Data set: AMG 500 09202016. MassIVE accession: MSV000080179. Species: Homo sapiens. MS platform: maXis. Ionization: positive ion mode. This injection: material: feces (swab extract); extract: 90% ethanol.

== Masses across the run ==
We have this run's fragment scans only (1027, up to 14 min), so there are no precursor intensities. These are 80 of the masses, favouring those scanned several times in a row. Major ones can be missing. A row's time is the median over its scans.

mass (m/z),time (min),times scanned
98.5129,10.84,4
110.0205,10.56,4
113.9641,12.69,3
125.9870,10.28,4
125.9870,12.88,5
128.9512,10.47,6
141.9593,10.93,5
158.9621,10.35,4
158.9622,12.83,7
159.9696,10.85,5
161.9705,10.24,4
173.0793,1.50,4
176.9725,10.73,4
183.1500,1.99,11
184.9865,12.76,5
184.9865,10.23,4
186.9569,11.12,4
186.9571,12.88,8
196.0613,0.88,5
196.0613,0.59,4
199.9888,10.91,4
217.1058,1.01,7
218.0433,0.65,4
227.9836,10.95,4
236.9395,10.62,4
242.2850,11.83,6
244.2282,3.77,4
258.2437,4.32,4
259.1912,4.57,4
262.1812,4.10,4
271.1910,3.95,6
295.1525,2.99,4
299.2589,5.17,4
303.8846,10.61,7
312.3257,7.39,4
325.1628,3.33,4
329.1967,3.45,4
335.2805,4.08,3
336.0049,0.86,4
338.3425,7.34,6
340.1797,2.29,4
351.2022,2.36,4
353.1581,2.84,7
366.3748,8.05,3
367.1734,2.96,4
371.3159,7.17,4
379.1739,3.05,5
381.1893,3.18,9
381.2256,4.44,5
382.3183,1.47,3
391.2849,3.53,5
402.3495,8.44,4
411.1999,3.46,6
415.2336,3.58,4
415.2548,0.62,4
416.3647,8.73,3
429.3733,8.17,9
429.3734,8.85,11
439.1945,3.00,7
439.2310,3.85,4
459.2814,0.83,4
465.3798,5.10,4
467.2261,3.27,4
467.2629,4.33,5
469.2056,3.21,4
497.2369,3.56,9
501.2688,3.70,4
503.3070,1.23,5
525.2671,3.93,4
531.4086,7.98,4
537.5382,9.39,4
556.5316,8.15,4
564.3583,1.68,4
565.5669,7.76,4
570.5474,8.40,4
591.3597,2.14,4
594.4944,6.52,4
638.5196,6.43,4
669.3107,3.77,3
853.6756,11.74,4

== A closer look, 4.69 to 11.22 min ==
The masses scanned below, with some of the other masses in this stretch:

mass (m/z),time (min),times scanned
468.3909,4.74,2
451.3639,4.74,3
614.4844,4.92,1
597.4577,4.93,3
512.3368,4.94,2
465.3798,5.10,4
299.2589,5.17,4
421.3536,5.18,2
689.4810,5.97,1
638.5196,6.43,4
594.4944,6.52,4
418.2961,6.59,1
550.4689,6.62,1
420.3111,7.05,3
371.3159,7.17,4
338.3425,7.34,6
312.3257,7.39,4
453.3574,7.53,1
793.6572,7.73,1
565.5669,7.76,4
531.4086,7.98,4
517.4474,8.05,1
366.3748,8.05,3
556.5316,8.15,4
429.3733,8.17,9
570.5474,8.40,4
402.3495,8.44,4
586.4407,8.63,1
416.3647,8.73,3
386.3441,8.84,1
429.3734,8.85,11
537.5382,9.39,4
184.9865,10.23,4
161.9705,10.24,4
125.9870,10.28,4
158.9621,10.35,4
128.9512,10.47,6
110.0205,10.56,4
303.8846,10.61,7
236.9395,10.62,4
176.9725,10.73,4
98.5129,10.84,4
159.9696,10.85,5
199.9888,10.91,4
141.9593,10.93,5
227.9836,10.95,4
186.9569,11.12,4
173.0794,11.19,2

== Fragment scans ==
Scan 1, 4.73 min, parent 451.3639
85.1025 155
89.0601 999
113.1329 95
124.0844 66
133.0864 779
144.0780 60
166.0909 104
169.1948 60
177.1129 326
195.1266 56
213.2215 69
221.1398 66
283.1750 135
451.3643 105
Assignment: The ion is C24H51O7+. Likely class: Organooxygen compounds.
Peaks: 113.1329 C8H17+; 169.1948 C12H25+; 213.2215 C14H29O+; 283.1750 C12H27O7+; 451.3643 precursor

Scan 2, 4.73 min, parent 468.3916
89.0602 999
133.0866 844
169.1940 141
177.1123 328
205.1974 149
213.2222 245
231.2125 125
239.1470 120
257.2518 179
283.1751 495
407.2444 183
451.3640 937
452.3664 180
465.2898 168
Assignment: Tentatively Hexaethylene glycol monododecyl ether, CCCCCCCCCCCCOCCOCCOCCOCCOCCOCCO or a related isomer (C24H50O7, [M+NH4]+).
Peaks: 169.1940 C12H25+; 213.2222 C14H29O+; 239.1470 C10H23O6+; 283.1751 C12H27O7+; 451.3640 C24H51O7+ loss of NH3

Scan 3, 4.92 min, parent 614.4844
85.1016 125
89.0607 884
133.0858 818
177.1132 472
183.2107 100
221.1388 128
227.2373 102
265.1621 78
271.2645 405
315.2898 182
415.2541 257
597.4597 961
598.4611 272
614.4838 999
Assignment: Tentatively CCCCCCCCCCCCCOCCOCCOCCOCCOCCOCCOCCOCCOCCO or a related isomer (C31H64O10, [M+NH4]+).
Peaks: 85.1016 C6H13+; 133.0858 C6H13O3+; 183.2107 C13H27+; 221.1388 C10H21O5+; 227.2373 C15H31O+; 271.2645 C17H35O2+; 315.2898 C19H39O3+; 415.2541 C18H39O10+; 597.4597 C31H65O10+ loss of NH3; 614.4838 precursor
Structure candidates for C31H64O10 [M+NH4]+, most likely first: CCCCCCCCCCCCCOCCOCCOCCOCCOCCOCCOCCOCCOCCO 0.37; CC(C)CCCCCCCCCCOCCOCCOCCOCCOCCOCCOCCOCCOCCO 0.06; CCCCCCCCCCC(C)COCCOCCOCCOCCOCCOCCOCCOCCOCCO 0.04; none of these 0.53

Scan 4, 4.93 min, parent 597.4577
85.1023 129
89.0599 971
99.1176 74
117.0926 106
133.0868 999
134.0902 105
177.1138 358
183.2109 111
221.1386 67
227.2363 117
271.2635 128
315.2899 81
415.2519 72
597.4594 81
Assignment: Comes out with scan 3, and the two masses fit one molecule, C31H64O10, as [M+NH4]+ there and [M+H]+ here. The ion is then C31H65O10+.
Peaks: 89.0599 C4H9O2+; 99.1176 C7H15+; 133.0868 C6H13O3+; 183.2109 C13H27+; 221.1386 C10H21O5+; 227.2363 C15H31O+; 271.2635 C17H35O2+; 315.2899 C19H39O3+; 415.2519 C18H39O10+; 597.4594 precursor
Structure candidates for C31H64O10 [M+H]+, most likely first: CCCCCCCCCCCCCOCCOCCOCCOCCOCCOCCOCCOCCOCCO 0.24; CC(C)CCCCCCCCCCOCCOCCOCCOCCOCCOCCOCCOCCOCCO 0.04; CCCCCCCCCCC(C)COCCOCCOCCOCCOCCOCCOCCOCCOCCO 0.03; none of these 0.69

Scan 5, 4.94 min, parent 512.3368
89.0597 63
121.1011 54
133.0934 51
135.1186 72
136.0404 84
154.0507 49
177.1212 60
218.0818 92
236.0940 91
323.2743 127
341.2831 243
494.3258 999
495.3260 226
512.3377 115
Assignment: C31H46NO5+; most likely C31H45NO5 as [M+H]+. No structure assigned.
Peaks: 121.1011 C9H13+; 154.0507 C7H8NO3+; 218.0818 C12H12NO3+; 323.2743 C24H35+; 341.2831 C24H37O+; 494.3258 C31H44NO4+ loss of H2O; 512.3377 precursor
Structure candidates for C31H45NO5 [M+H]+, most likely first: CC(CCC(=O)Nc1ccc(O)c(C(=O)O)c1)C1CCC2C3CCC4CC(O)CCC4(C)C3CCC12C (in silico) 0.15; CC(CCC(=O)Nc1ccc(O)c(C(=O)O)c1)C1CCC2C3C(O)CC4CCCCC4(C)C3CCC12C 0.03; none of these 0.82

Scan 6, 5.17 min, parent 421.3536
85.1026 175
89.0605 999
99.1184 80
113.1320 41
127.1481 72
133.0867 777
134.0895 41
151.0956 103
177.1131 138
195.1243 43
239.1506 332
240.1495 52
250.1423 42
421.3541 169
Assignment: C23H49O6+; most likely C23H48O6 as [M+H]+. No structure assigned. This scan alone may not settle the call.
Peaks: 113.1320 C8H17+; 127.1481 C9H19+; 151.0956 C6H15O4+; 421.3541 precursor
Structure candidates for C23H48O6 [M+H]+, most likely first: 2-[2-[2-[2-(2-tridecoxyethoxy)ethoxy]ethoxy]ethoxy]ethanol, CCCCCCCCCCCCCOCCOCCOCCOCCOCCO 0.44; none of these 0.56

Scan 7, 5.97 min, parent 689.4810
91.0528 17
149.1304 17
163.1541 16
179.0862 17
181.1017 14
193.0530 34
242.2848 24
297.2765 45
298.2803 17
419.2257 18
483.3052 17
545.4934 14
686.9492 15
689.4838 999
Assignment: Low-mass fragments fit 163.1541 C6H19N4O+.

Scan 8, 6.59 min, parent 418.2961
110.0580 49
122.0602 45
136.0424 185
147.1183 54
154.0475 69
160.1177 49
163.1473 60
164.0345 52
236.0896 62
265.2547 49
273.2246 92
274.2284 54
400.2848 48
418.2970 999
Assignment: Best ion formula, uncertain: C25H40NO4+.

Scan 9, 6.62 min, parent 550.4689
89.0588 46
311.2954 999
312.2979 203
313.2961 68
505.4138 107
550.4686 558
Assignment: The ion is C30H64NO7+. Some main peaks are unassigned, so the spectrum may be mixed.

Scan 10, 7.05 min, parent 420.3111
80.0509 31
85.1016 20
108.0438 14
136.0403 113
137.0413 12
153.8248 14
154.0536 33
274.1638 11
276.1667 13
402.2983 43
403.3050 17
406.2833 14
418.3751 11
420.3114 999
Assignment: The ion is C25H42NO4+.

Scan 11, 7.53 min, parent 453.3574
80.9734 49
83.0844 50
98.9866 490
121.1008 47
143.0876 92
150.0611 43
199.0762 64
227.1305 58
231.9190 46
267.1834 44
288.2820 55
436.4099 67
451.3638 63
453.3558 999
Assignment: Low-mass fragments fit 121.1008 C9H13+, 83.0844 C6H11+.

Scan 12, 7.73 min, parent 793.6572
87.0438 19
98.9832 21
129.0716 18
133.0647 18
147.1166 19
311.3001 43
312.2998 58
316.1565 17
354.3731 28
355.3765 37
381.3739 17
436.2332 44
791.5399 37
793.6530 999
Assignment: Low-mass fragments fit 147.1166 C11H15+, 87.0438 C4H7O2+.

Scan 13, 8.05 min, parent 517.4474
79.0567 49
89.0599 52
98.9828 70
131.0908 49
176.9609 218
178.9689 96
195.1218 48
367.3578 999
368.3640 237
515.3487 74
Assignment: Tentative formulas, best first: C30H61O6+, score 0.21. Low-mass fragments fit 89.0599 C4H9O2+.

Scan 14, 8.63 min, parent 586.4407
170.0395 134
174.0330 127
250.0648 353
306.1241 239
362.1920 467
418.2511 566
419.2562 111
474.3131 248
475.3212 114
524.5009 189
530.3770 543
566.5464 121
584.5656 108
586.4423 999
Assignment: Mass differences fit C4H8 to 530.3770.

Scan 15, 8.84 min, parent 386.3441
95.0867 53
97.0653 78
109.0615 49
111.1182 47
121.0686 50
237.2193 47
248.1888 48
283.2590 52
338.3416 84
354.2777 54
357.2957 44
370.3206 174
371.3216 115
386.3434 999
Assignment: Mass differences fit CH4S to 338.3416. Low-mass fragments fit 97.0653 C6H9O+.

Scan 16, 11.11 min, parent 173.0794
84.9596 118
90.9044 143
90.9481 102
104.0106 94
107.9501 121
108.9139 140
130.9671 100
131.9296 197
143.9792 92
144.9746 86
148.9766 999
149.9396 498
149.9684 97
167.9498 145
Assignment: Reads as inorganic or metal-containing ion. This scan alone may not settle the call.

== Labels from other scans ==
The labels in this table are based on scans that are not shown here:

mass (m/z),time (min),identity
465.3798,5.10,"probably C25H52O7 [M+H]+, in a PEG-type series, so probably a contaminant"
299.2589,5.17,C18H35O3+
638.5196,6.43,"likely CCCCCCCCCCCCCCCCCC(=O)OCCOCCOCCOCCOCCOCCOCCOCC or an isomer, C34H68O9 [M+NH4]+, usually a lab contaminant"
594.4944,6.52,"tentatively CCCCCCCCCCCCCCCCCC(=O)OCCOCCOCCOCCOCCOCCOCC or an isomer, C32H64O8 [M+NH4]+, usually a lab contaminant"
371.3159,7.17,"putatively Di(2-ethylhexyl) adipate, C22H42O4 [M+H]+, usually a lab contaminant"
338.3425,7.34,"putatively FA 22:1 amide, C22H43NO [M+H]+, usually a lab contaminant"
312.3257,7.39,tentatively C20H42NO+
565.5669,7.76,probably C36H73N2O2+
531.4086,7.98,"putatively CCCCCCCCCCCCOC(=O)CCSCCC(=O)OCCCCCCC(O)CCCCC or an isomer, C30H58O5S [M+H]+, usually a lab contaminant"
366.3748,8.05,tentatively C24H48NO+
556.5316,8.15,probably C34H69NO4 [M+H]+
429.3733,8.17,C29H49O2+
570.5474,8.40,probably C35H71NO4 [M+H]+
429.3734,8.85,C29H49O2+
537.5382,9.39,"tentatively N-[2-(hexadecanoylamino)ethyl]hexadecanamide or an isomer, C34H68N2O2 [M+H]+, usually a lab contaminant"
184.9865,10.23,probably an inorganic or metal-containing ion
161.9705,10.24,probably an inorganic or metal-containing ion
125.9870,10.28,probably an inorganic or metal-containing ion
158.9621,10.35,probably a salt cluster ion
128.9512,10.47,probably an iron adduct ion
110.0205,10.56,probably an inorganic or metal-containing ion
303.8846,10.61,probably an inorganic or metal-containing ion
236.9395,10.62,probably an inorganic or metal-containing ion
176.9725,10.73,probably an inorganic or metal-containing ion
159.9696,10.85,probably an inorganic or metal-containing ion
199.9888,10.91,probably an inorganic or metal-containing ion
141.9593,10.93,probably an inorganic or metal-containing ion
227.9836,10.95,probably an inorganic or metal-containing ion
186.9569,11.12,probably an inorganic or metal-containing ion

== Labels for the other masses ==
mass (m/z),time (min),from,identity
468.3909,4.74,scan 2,"tentatively Hexaethylene glycol monododecyl ether or an isomer, C24H50O7 [M+NH4]+, usually a lab contaminant"
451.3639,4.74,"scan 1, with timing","probably [M+H]+ of the molecule that gives 468.3909 (tentatively Hexaethylene glycol monododecyl ether or an isomer), usually a lab contaminant"
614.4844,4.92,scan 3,"tentatively CCCCCCCCCCCCCOCCOCCOCCOCCOCCOCCOCCOCCOCCO or an isomer, C31H64O10 [M+NH4]+, usually a lab contaminant"
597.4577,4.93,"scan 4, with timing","probably [M+H]+ of the molecule that gives 614.4844 (tentatively CCCCCCCCCCCCCOCCOCCOCCOCCOCCOCCOCCOCCOCCO or an isomer), usually a lab contaminant"
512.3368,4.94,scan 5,probably C31H45NO5 [M+H]+
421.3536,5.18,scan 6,"probably C23H48O6 [M+H]+, in a PEG-type series, so probably a contaminant"
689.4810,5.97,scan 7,no label
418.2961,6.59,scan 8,tentatively C25H40NO4+
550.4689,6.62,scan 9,"probably C30H64NO7+ (the spectrum may be mixed), in a PEG-type series, so probably a contaminant"
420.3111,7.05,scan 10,probably C25H42NO4+
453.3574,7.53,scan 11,no label
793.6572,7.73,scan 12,no label
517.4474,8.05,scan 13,no label
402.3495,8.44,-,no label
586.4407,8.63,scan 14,no label
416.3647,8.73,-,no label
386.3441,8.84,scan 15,no label
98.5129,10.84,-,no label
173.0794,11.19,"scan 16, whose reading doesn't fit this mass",no label

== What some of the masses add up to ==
- At 4.74 min, 2 masses probably come from one molecule, tentatively Hexaethylene glycol monododecyl ether or an isomer (C24H50O7), usually a lab contaminant: 468.3909 [M+NH4]+ and 451.3639 [M+H]+.
- At 4.92 min, 2 masses probably come from one molecule, tentatively CCCCCCCCCCCCCOCCOCCOCCOCCOCCOCCOCCOCCOCCO or an isomer (C31H64O10), usually a lab contaminant: 614.4844 [M+NH4]+ and 597.4577 [M+H]+.